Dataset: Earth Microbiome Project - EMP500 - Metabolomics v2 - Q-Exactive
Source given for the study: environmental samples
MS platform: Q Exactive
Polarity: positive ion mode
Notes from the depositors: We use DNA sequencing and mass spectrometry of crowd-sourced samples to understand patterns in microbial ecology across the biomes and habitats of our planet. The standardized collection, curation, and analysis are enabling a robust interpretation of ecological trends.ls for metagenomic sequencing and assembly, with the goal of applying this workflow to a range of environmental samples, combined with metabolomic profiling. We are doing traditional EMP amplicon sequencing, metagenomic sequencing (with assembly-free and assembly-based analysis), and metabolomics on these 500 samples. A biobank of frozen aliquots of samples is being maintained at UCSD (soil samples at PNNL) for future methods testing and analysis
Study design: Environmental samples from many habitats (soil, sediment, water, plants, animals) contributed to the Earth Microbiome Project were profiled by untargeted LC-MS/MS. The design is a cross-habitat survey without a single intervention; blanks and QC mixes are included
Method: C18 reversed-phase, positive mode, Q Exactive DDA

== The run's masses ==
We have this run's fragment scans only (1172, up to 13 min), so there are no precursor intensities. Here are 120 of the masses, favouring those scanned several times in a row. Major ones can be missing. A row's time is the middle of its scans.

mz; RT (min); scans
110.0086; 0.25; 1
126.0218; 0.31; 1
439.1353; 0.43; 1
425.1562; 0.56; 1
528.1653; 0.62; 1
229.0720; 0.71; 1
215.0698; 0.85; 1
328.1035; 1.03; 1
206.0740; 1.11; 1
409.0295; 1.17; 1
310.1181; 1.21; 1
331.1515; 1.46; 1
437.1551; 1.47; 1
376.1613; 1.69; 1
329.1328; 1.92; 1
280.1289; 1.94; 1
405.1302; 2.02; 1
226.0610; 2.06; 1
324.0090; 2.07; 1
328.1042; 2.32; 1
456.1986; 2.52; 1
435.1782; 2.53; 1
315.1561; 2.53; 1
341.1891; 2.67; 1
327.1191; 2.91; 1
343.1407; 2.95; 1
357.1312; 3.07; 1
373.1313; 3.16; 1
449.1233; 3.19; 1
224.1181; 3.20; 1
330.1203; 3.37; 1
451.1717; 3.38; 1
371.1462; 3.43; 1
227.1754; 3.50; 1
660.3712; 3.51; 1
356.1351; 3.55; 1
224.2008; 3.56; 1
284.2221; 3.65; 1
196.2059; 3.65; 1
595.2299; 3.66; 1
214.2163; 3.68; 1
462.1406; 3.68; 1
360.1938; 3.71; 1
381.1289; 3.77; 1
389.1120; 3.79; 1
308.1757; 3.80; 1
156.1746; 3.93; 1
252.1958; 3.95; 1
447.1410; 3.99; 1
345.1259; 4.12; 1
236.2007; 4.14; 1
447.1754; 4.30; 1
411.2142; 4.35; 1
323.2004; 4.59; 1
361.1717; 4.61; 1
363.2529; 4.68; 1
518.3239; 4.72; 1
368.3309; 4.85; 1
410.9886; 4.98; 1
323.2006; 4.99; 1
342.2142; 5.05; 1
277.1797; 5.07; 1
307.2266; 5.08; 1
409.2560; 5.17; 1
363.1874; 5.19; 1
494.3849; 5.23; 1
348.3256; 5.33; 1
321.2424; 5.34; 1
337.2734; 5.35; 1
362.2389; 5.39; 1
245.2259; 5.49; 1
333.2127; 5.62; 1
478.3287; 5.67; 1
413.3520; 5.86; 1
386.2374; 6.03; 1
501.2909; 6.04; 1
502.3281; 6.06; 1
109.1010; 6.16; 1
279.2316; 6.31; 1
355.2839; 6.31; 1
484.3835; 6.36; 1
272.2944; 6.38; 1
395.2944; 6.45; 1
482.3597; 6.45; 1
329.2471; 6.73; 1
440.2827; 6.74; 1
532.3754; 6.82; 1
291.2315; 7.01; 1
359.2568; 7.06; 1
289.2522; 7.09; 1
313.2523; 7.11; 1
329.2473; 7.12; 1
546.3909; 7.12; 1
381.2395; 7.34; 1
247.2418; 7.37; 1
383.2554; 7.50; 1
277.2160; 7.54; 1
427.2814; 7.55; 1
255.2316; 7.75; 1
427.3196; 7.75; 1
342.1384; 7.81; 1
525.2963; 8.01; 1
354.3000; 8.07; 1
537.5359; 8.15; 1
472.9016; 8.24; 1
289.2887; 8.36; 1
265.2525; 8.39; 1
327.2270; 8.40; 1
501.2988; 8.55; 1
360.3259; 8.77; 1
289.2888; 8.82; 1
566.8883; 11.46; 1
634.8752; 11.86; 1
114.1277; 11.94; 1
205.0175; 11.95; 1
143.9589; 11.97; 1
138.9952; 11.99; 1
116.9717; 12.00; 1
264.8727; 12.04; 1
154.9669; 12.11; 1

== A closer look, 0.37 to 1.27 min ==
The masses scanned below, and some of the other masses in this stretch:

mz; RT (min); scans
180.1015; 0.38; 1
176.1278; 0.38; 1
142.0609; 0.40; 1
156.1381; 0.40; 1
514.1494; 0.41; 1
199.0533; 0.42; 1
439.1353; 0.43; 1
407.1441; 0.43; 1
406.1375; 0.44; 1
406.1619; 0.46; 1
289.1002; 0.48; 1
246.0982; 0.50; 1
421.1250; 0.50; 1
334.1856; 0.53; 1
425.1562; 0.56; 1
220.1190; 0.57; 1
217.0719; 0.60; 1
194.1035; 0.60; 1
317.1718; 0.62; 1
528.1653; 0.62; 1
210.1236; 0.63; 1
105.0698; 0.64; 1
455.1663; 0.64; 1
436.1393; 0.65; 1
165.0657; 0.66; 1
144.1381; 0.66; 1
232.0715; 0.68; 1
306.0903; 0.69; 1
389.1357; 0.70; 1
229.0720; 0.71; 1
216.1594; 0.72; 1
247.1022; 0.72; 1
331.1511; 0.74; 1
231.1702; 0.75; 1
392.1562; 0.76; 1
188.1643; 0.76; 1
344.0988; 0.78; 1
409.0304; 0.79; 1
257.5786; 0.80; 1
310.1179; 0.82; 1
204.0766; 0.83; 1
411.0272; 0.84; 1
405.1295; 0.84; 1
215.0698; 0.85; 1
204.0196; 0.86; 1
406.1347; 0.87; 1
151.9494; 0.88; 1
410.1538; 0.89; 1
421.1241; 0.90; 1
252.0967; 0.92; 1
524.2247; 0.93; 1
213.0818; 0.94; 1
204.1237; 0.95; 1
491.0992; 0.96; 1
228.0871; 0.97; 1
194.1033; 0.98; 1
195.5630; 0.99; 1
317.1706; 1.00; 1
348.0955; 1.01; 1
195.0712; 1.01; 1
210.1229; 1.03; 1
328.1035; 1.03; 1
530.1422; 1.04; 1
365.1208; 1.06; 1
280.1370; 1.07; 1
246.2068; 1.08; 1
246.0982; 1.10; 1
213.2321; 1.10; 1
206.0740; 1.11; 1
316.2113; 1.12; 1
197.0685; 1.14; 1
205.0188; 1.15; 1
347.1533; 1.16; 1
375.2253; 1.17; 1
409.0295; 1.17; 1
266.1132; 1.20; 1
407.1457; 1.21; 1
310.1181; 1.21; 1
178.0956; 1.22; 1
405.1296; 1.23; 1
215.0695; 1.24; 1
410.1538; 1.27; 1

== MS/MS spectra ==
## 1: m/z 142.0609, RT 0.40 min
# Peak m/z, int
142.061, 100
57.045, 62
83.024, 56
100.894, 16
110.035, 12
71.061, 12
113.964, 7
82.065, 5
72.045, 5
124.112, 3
C5H8N3O2+; most likely C5H7N3O2 as [M+H]+. No structure assigned. Estimated probability 0.96.
Annotated peaks:
- 57.045 C2H5N2+ loss of C3H3NO2
- 71.061 C3H7N2+ loss of C2HNO2
- 72.045 C3H6NO+ loss of C2H2N2O
- 83.024 C3H3N2O+ loss of C2H5NO
- 110.035 C4H4N3O+ loss of CH4O
- 142.061 precursor

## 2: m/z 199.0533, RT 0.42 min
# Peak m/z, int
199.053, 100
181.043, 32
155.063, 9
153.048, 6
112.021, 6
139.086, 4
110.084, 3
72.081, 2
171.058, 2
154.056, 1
Ion formula C8H11N2O2S+; adduct and structure open. Estimated probability 0.94.
Annotated peaks:
- 112.021 C5H6NS+ loss of C3H5NO2
- 139.086 C7H11N2O+ loss of COS
- 153.048 C7H9N2S+ loss of CH2O2
- 155.063 C7H11N2S+ loss of CO2
- 171.058 C7H11N2OS+ loss of CO
- 181.043 C8H9N2OS+ loss of H2O
- 199.053 precursor
Candidates for C8H10N2O2S [M+H]+, with the chance of each:
- 2-(2,6-dimethylpyrimidin-4-yl)sulfanylacetic acid, Cc1cc(SCC(=O)O)nc(C)n1 (0.15)
- 2-(4,6-dimethylpyrimidin-2-yl)sulfanylacetic acid, Cc1cc(C)nc(SCC(=O)O)n1 (0.07)
- other (0.78)

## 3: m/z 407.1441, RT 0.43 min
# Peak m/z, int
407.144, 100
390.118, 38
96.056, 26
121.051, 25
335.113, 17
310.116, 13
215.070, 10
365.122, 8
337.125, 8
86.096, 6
Mass differences fit NH3 to 390.118. Small ions: 121.051 C5H5N4+, 96.056 C4H6N3+, 86.096 C5H12N+.

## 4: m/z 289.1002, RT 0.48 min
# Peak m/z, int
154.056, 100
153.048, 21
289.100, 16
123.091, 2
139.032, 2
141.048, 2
Tentative composition C15H17N2O2S+. Estimated probability 0.51.
Annotated peaks:
- 153.048 C7H9N2S+ loss of C8H8O2
- 154.056 C7H10N2S+•
- 289.100 precursor

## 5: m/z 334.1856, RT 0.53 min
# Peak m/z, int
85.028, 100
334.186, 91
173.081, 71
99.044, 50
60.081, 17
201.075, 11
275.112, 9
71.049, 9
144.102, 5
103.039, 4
C15H28NO7+; most likely C15H27NO7 as [M+H]+. No structure assigned. Estimated probability 0.71. Likely class: Fatty Acyls.
Annotated peaks:
- 60.081 C3H10N+
- 71.049 C4H7O+
- 85.028 C4H5O2+
- 99.044 C5H7O2+
- 144.102 C7H14NO2+ loss of C8H14O5
- 173.081 C8H13O4+ loss of C7H15NO3
- 201.075 C9H13O5+ loss of C6H15NO2
- 275.112 C12H19O7+ loss of C3H9N
- 334.186 precursor

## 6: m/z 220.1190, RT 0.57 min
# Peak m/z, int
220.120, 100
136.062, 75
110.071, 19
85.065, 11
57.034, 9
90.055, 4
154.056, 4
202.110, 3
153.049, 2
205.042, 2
Ion formula C10H14N5O+; adduct and structure open. Estimated probability 0.95.
Annotated peaks:
- 57.034 C3H5O+ loss of C7H9N5
- 85.065 C5H9O+ loss of C5H5N5
- 110.071 C5H8N3+ loss of C5H6N2O
- 136.062 C5H6N5+ loss of C5H8O
- 220.120 precursor

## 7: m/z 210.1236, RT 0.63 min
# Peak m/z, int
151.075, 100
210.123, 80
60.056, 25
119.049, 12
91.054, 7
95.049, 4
Ion formula C10H16N3O2+; adduct and structure open. Estimated probability 0.93. Likely class: Phenols.
Annotated peaks:
- 91.054 C7H7+ loss of C3H9N3O2
- 119.049 C8H7O+ loss of C2H9N3O
- 151.075 C9H11O2+ loss of CH5N3
- 210.123 precursor

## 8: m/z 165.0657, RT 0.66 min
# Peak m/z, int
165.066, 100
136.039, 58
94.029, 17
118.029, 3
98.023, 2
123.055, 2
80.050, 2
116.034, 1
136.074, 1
Ion formula C8H9N2O2+; adduct and structure open. Estimated probability 1.00.
Annotated peaks:
- 94.029 C5H4NO+ loss of C3H5NO
- 118.029 C7H4NO+ loss of CH5NO
- 136.039 C7H6NO2+ loss of CH3N
- 165.066 precursor

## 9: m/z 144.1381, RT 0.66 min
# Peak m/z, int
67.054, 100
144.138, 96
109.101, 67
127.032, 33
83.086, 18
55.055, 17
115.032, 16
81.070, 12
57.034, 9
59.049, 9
Ion formula C8H18NO+; adduct and structure open. Estimated probability 1.00.
Annotated peaks:
- 55.055 C4H7+ loss of C4H11NO
- 57.034 C3H5O+ loss of C5H13N
- 59.049 C3H7O+ loss of C5H11N
- 67.054 C5H7+
- 81.070 C6H9+
- 83.086 C6H11+ loss of C2H7NO
- 109.101 C8H13+ loss of H2O + NH3
- 144.138 precursor

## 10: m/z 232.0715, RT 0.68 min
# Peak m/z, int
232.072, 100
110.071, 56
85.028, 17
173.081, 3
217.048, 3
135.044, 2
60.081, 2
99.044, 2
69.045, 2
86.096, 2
Tentative composition C11H10N3O3+. Another ion of the same compound would help confirm this.

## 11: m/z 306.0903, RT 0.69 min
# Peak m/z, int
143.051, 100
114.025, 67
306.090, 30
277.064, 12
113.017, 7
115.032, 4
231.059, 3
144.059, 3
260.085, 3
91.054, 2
Level 4: C14H15N3O3S | [M+H]+.
Annotated peaks:
- 113.017 C4H5N2S+ loss of C10H11NO3
- 277.064 C13H13N2O3S+ loss of CH3N
- 306.090 precursor

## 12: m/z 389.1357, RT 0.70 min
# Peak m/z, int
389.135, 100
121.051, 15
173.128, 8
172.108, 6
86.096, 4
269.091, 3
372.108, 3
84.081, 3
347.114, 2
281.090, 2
Mass differences fit NH3 to 372.108. Small ions: 173.128 C8H17N2O2+, 172.108 C7H14N3O2+, 121.051 C5H5N4+, 86.096 C5H12N+, 84.081 C5H10N+. Commonly read as 86.096 (leucine or isoleucine immonium), 84.081 (lysine or pipecolate immonium), though other structures fit. Ranked ion formulas (unconfirmed): C20H17N6O3+ 0.24.

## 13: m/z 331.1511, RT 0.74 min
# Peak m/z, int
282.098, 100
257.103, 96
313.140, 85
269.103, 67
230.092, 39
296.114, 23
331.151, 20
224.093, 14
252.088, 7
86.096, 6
Formula only (level 4): C15H18N6O3, [M+H]+.
Annotated peaks:
- 86.096 C5H12N+
- 224.093 C12H10N5+ loss of C3H9NO3
- 230.092 C12H12N3O2+ loss of C3H7N3O
- 252.088 C13H10N5O+
- 257.103 C13H13N4O2+ loss of C2H6N2O
- 269.103 C14H13N4O2+ loss of CH6N2O
- 282.098 C14H12N5O2+
- 296.114 C15H14N5O2+ loss of H2O + NH3
- 313.140 C15H17N6O2+ loss of H2O
- 331.151 precursor

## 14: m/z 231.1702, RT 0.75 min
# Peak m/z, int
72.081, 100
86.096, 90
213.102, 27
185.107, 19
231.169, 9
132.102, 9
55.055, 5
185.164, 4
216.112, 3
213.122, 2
C11H22N2O3, [M+H]+: ValylIsoleucine or an isomer (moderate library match). CCC(C)C(NC(=O)C(N)C(C)C)C(=O)O. (Carboxylic acids and derivatives).
Annotated peaks:
- 55.055 C4H7+ loss of C7H16N2O3
- 72.081 C4H10N+ loss of C7H13NO3
- 86.096 C5H12N+ loss of C6H11NO3
- 132.102 C6H14NO2+ loss of C5H9NO
- 185.164 C10H21N2O+ loss of CH2O2
- 231.169 precursor

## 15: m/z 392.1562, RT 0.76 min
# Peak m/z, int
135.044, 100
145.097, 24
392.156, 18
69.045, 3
Ranked ion formulas (unconfirmed): C17H22N5O6+ 0.61. The first would be C17H21N5O6 as [M+H]+. If C17H22N5O6+: assigned ions: 145.097 C6H13N2O2+, 135.044 C8H7O2+.

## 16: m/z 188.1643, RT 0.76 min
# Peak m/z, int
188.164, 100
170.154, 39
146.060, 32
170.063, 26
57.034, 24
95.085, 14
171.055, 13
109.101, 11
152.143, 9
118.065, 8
Ion formula C10H22NO2+; adduct and structure open. Estimated probability 0.97.
Annotated peaks:
- 57.034 C3H5O+ loss of C7H17NO
- 95.085 C7H11+
- 109.101 C8H13+
- 152.143 C10H18N+ loss of 2 H2O
- 170.154 C10H20NO+ loss of H2O
- 188.164 precursor
Candidates for C10H21NO2 [M+H]+, with the chance of each:
- 10-amino-decanoic acid, NCCCCCCCCCC(=O)O (0.11)
- other (0.89)

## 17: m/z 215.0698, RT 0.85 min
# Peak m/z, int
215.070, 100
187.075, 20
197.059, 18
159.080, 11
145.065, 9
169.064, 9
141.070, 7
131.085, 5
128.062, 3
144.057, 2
Ion formula C13H11O3+; adduct and structure open. Estimated probability 1.00.
Annotated peaks:
- 128.062 C10H8+•
- 131.085 C10H11+ loss of C3O3
- 141.070 C11H9+ loss of C2H2O3
- 145.065 C10H9O+ loss of C3H2O2
- 159.080 C11H11O+ loss of C2O2
- 169.064 C12H9O+ loss of CH2O2
- 187.075 C12H11O2+ loss of CO
- 197.059 C13H9O2+ loss of H2O
- 215.070 precursor

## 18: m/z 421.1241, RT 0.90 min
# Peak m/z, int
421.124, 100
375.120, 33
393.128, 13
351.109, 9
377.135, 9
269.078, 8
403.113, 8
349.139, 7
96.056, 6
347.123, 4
Mass differences fit H2O to 403.113, CO2 to 377.135, C2H2O3 to 347.123. Small ions: 96.056 C4H6N3+.

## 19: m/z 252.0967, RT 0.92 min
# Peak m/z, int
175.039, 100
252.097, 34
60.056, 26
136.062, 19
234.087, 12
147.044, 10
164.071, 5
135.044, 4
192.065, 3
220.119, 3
Mass differences fit H2O to 234.087. Small ions: 136.062 C5H6N5+. Commonly read as 136.062 (protonated adenine), though other structures fit.

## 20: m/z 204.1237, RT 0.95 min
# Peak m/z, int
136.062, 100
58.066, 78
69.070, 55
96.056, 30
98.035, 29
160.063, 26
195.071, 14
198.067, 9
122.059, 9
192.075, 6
Mass differences fit C5H8 to 136.062. Ranked ion formulas (unconfirmed): C10H14N5+ 0.50. If C10H14N5+: assigned ions: 136.062 C5H6N5+, 96.056 C4H6N3+, 69.070 C5H9+, 58.066 C3H8N+.

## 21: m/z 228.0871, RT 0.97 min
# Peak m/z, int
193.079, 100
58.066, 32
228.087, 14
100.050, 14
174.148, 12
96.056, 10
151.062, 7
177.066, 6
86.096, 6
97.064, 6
Tentative composition C11H10N5O+. A better scan would help confirm this.

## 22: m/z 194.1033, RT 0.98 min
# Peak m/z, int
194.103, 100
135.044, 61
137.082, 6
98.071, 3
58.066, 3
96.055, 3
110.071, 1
Ion formula C8H12N5O+; adduct and structure open. A better scan would help confirm this.

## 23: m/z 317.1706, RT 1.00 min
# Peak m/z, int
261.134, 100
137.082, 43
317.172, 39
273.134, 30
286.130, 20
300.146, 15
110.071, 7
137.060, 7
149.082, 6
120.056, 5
C15H21N6O2+; most likely C15H20N6O2 as [M+H]+. No structure assigned. Estimated probability 0.70.
Annotated peaks:
- 110.071 C5H8N3+
- 120.056 C6H6N3+ loss of C9H15N3O2
- 137.060 C8H9O2+ loss of C7H12N6
- 137.082 C6H9N4+ loss of C9H12N2O2
- 149.082 C7H9N4+ loss of C8H12N2O2
- 261.134 C13H17N4O2+ loss of C2H4N2
- 273.134 C14H17N4O2+ loss of CH4N2
- 286.130 C14H16N5O2+ loss of CH5N
- 300.146 C15H18N5O2+ loss of NH3
- 317.172 precursor

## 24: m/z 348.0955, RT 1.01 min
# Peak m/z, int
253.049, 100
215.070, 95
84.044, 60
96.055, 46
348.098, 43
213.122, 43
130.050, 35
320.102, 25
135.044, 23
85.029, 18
Small ions: 130.050 C5H8NO3+, 96.055 C4H6N3+, 85.029 C4H5O2+, 84.044 C4H6NO+. Commonly read as 84.044 (glutamate or glutamine fragment), though other structures fit. Ranked ion formulas (unconfirmed): C12H19N3O7P+ 0.21; C17H15N3NaO4+ 0.11.

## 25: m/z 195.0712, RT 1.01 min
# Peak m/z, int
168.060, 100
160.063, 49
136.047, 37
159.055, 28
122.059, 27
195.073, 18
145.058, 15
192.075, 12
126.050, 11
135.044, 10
Mass differences fit HCN to 168.060.

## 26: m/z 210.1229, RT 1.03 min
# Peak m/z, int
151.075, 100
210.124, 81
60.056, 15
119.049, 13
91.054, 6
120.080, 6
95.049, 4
C10H16N3O2+; most likely C10H15N3O2 as [M+H]+. No structure assigned. Estimated probability 0.93. Likely class: Phenols.
Annotated peaks:
- 91.054 C7H7+ loss of C3H9N3O2
- 119.049 C8H7O+ loss of C2H9N3O
- 120.080 C8H10N+ loss of C2H6N2O2
- 151.075 C9H11O2+ loss of CH5N3
- 210.124 precursor
Candidates for C10H15N3O2 [M+H]+, with the chance of each:
- COc1cc(CCNC(=N)N)ccc1O (in silico) (0.22)
- other (0.78)

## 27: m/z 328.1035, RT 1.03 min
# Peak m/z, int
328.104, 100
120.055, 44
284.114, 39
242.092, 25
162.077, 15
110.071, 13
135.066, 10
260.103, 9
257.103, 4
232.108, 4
C15H14N5O4+; most likely C15H13N5O4 as [M+H]+. No structure assigned. Estimated probability 0.98.
Annotated peaks:
- 110.071 C5H8N3+
- 120.055 C6H6N3+
- 135.066 C6H7N4+ loss of C9H7NO4
- 162.077 C7H8N5+ loss of C8H6O4
- 232.108 C12H14N3O2+ loss of C3N2O2
- 242.092 C13H12N3O2+ loss of C2H2N2O2
- 257.103 C13H13N4O2+ loss of C2HNO2
- 260.103 C13H14N3O3+ loss of C2N2O
- 284.114 C14H14N5O2+ loss of CO2
- 328.104 precursor

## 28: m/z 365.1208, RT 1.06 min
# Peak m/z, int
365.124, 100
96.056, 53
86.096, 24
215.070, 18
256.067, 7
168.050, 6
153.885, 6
Small ions: 96.056 C4H6N3+, 86.096 C5H12N+. Commonly read as 86.096 (leucine or isoleucine immonium), though other structures fit. Ranked ion formulas (unconfirmed): C15H21N6OS2+ 0.12.

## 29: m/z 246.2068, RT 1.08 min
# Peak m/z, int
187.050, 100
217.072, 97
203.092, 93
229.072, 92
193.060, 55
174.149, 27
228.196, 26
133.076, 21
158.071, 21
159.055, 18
Mass differences fit H2O to 228.196. Small ions: 174.149 C9H20NO2+.

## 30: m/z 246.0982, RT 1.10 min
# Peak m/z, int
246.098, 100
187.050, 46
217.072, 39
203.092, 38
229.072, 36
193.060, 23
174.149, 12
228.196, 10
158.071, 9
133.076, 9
Tentatively N=C1NC(=O)C(=C2CCNC(=O)c3[nH]ccc32)N1 or a related isomer (C11H11N5O2, [M+H]+). Estimated probability 0.51.
Annotated peaks:
- 133.076 C8H9N2+ loss of C3H3N3O2
- 158.071 C9H8N3+ loss of C2H4N2O2
- 187.050 C10H7N2O2+ loss of CH5N3
- 203.092 C10H11N4O+ loss of HNCO
- 217.072 C10H9N4O2+ loss of CH3N
- 229.072 C11H9N4O2+ loss of NH3
- 246.098 precursor
Candidates for C11H11N5O2 [M+H]+, with the chance of each:
- N=C1NC(=O)C(=C2CCNC(=O)c3[nH]ccc32)N1 (0.50)
- NC1=NC(=C2CNC(=O)c3[nH]ccc3C2)C(=O)N1 (0.06)
- other (0.44)

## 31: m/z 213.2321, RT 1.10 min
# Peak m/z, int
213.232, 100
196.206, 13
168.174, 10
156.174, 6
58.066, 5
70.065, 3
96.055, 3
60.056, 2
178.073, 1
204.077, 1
C13H29N2+; most likely C13H28N2 as [M+H]+. No structure assigned. Estimated probability 0.95.
Annotated peaks:
- 58.066 C3H8N+ loss of C10H21N
- 70.065 C4H8N+ loss of C9H21N
- 156.174 C10H22N+ loss of C3H7N
- 168.174 C11H22N+ loss of C2H7N
- 196.206 C13H26N+ loss of NH3
- 213.232 precursor

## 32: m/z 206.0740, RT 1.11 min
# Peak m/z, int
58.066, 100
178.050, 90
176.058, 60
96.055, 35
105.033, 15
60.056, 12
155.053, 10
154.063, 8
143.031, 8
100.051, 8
Small ions: 96.055 C4H6N3+.

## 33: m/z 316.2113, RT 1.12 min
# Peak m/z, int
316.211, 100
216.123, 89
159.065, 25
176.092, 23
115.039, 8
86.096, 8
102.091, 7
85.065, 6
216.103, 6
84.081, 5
Tentatively COC(=O)CCC(=O)OCCN1C(C)(C)CC(O)CC1(C)C (C16H29NO5, [M+H]+). Estimated probability 0.64.
Annotated peaks:
- 84.081 C5H10N+
- 85.065 C5H9O+
- 86.096 C5H12N+
- 102.091 C5H12NO+
- 115.039 C5H7O3+
- 159.065 C7H11O4+ loss of C9H19NO
- 176.092 C7H14NO4+ loss of C9H16O
- 216.123 C10H18NO4+ loss of C6H12O
- 316.211 precursor
Candidates for C16H29NO5 [M+H]+, with the chance of each:
- COC(=O)CCC(=O)OCCN1C(C)(C)CC(O)CC1(C)C (0.64)
- C=C(CC(=O)OC)OOCCN1C(C)(C)CC(O)CC1(C)C (0.06)
- COC(=O)CCC(=O)OCCN1C(C)(C)CCC(O)C1(C)C (0.03)
- other (0.27)

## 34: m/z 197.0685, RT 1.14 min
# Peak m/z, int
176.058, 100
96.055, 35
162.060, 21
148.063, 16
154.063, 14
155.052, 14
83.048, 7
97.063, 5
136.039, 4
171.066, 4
Tentative composition C10H10N2NaO+. Another ion of the same compound would help confirm this. Much of the strong signal is not assigned to this ion.

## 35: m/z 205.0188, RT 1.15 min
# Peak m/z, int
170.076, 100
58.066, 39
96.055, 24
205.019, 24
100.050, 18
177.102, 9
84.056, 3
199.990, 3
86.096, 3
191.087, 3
Unknown.

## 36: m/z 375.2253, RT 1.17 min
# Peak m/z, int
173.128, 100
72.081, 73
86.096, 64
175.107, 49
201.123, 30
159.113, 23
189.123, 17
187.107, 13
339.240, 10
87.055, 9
Small ions: 173.128 C8H17N2O2+, 159.113 C7H15N2O2+, 87.055 C3H7N2O+, 86.096 C5H12N+, 72.081 C4H10N+. Commonly read as 86.096 (leucine or isoleucine immonium), though other structures fit.

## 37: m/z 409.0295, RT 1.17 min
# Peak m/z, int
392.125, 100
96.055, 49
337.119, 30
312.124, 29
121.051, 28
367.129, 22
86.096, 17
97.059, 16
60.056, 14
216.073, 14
Small ions: 121.051 C5H5N4+, 96.055 C4H6N3+, 86.096 C5H12N+. Commonly read as 86.096 (leucine or isoleucine immonium), though other structures fit.

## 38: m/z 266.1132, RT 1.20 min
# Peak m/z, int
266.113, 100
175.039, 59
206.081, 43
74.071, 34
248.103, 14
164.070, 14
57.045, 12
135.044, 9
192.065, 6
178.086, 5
C12H16N3O4+; most likely C12H15N3O4 as [M+H]+. No structure assigned. Estimated probability 0.95.
Annotated peaks:
- 57.045 C2H5N2+
- 135.044 C8H7O2+ loss of C4H9N3O2
- 164.070 C9H10NO2+ loss of C3H6N2O2
- 175.039 C10H7O3+ loss of C2H9N3O
- 178.086 C10H12NO2+ loss of C2H4N2O2
- 192.065 C10H10NO3+ loss of C2H6N2O
- 206.081 C11H12NO3+ loss of CH4N2O
- 248.103 C12H14N3O3+ loss of H2O
- 266.113 precursor

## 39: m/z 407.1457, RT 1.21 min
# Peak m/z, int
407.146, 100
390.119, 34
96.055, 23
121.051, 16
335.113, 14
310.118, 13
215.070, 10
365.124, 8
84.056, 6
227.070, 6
Mass differences fit NH3 to 390.119. Ranked ion formulas (unconfirmed): C20H19N6O4+ 0.80. The first would be C20H18N6O4 as [M+H]+. If C20H19N6O4+: fragments: 390.119 C20H16N5O4+, 365.124 C19H17N4O4+, 335.113 C18H15N4O3+, 310.118 C17H16N3O3+, 227.070 C14H11O3+, 215.070 C13H11O3+, 121.051 C5H5N4+, 96.055 C4H6N3+, 84.056 C3H6N3+.

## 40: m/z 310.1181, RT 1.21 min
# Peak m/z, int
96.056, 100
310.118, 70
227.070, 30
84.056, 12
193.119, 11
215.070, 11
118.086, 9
Tentative composition C17H16N3O3+. Another ion of the same compound would help confirm this. Estimated probability 0.71.
Annotated peaks:
- 84.056 C3H6N3+
- 96.056 C4H6N3+
- 215.070 C13H11O3+ loss of C4H5N3
- 227.070 C14H11O3+ loss of C3H5N3
- 310.118 precursor

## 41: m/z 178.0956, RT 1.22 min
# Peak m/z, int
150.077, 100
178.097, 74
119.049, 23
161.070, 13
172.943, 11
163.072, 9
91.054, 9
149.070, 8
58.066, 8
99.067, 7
Mass differences fit NH3 to 161.070. Small ions: 150.077 C6H8N5+, 91.054 C7H7+, 58.066 C3H8N+.

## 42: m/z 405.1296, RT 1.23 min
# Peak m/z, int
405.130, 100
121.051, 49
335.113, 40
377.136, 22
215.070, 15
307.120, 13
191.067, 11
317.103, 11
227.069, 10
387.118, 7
Mass differences fit H2O to 387.118, CO to 377.136. Small ions: 121.051 C5H5N4+. Ranked ion formulas (unconfirmed): C20H17N6O4+ 0.09.

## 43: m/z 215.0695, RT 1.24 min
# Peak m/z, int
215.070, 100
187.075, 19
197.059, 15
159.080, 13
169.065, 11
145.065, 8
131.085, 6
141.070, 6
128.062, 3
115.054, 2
Ion formula C13H11O3+; adduct and structure open. Estimated probability 1.00.
Annotated peaks:
- 115.054 C9H7+ loss of C4H4O3
- 128.062 C10H8+•
- 131.085 C10H11+ loss of C3O3
- 141.070 C11H9+ loss of C2H2O3
- 145.065 C10H9O+ loss of C3H2O2
- 159.080 C11H11O+ loss of C2O2
- 169.065 C12H9O+ loss of CH2O2
- 187.075 C12H11O2+ loss of CO
- 197.059 C13H9O2+ loss of H2O
- 215.070 precursor

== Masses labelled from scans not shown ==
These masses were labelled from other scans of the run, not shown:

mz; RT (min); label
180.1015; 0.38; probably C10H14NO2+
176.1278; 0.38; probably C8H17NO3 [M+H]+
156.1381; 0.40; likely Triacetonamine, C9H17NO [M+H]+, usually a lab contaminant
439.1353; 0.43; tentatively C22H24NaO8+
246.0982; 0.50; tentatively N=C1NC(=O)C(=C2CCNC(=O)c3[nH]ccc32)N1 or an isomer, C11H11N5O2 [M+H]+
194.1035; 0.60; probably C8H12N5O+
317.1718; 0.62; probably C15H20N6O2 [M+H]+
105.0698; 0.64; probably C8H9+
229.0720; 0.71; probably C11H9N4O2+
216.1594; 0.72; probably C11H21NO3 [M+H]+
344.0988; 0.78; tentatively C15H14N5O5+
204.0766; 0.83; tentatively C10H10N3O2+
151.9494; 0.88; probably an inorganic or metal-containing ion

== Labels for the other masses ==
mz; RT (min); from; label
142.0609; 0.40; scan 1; probably C5H7N3O2 [M+H]+
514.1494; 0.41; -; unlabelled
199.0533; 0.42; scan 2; C8H11N2O2S+
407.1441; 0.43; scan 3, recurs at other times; unlabelled (perhaps background, or a peak's tail)
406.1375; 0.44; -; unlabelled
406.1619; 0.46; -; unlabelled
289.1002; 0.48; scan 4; tentatively C15H17N2O2S+
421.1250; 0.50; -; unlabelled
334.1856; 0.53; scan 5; probably C15H27NO7 [M+H]+
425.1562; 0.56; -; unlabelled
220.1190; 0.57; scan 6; C10H14N5O+
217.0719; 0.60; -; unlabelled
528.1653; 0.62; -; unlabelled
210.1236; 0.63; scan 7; C10H16N3O2+
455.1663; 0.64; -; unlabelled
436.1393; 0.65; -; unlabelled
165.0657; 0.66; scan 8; C8H9N2O2+
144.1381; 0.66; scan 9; C8H18NO+
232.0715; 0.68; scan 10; tentatively C11H10N3O3+
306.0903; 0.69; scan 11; probably C14H15N3O3S [M+H]+
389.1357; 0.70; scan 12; unlabelled
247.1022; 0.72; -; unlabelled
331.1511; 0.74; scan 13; probably C15H18N6O3 [M+H]+
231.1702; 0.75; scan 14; tentatively ValylIsoleucine or an isomer, C11H22N2O3 [M+H]+
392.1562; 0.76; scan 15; unlabelled
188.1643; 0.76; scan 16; C10H22NO2+
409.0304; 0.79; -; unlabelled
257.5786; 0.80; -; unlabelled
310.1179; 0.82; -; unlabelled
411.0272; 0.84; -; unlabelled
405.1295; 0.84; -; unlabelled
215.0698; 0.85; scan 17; C13H11O3+
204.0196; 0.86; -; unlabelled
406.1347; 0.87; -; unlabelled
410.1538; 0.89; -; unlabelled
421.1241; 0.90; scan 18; unlabelled
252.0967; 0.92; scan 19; unlabelled
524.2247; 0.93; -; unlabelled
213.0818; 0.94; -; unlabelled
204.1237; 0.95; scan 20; unlabelled
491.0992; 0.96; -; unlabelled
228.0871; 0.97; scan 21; tentatively C11H10N5O+
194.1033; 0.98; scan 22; probably C8H12N5O+
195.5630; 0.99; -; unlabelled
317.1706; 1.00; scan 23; probably C15H20N6O2 [M+H]+
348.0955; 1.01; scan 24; unlabelled
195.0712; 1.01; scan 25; unlabelled
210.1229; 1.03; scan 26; probably C10H15N3O2 [M+H]+
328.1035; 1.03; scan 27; probably C15H13N5O4 [M+H]+
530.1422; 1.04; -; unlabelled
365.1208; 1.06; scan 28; unlabelled
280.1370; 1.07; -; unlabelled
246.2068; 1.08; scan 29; unlabelled
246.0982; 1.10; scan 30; tentatively N=C1NC(=O)C(=C2CCNC(=O)c3[nH]ccc32)N1 or an isomer, C11H11N5O2 [M+H]+
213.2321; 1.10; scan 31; probably C13H28N2 [M+H]+
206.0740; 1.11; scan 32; unlabelled
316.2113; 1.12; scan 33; tentatively COC(=O)CCC(=O)OCCN1C(C)(C)CC(O)CC1(C)C, C16H29NO5 [M+H]+, usually a lab contaminant
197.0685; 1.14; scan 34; tentatively C10H10N2NaO+ (the spectrum may be mixed)
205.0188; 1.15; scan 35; unlabelled
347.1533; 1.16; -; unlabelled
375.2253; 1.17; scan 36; unlabelled
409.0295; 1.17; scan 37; unlabelled
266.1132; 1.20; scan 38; probably C12H15N3O4 [M+H]+
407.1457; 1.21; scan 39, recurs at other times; unlabelled (perhaps background, or a peak's tail)
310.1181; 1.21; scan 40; tentatively C17H16N3O3+
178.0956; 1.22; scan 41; unlabelled
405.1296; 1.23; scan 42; unlabelled
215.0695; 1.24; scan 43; C13H11O3+
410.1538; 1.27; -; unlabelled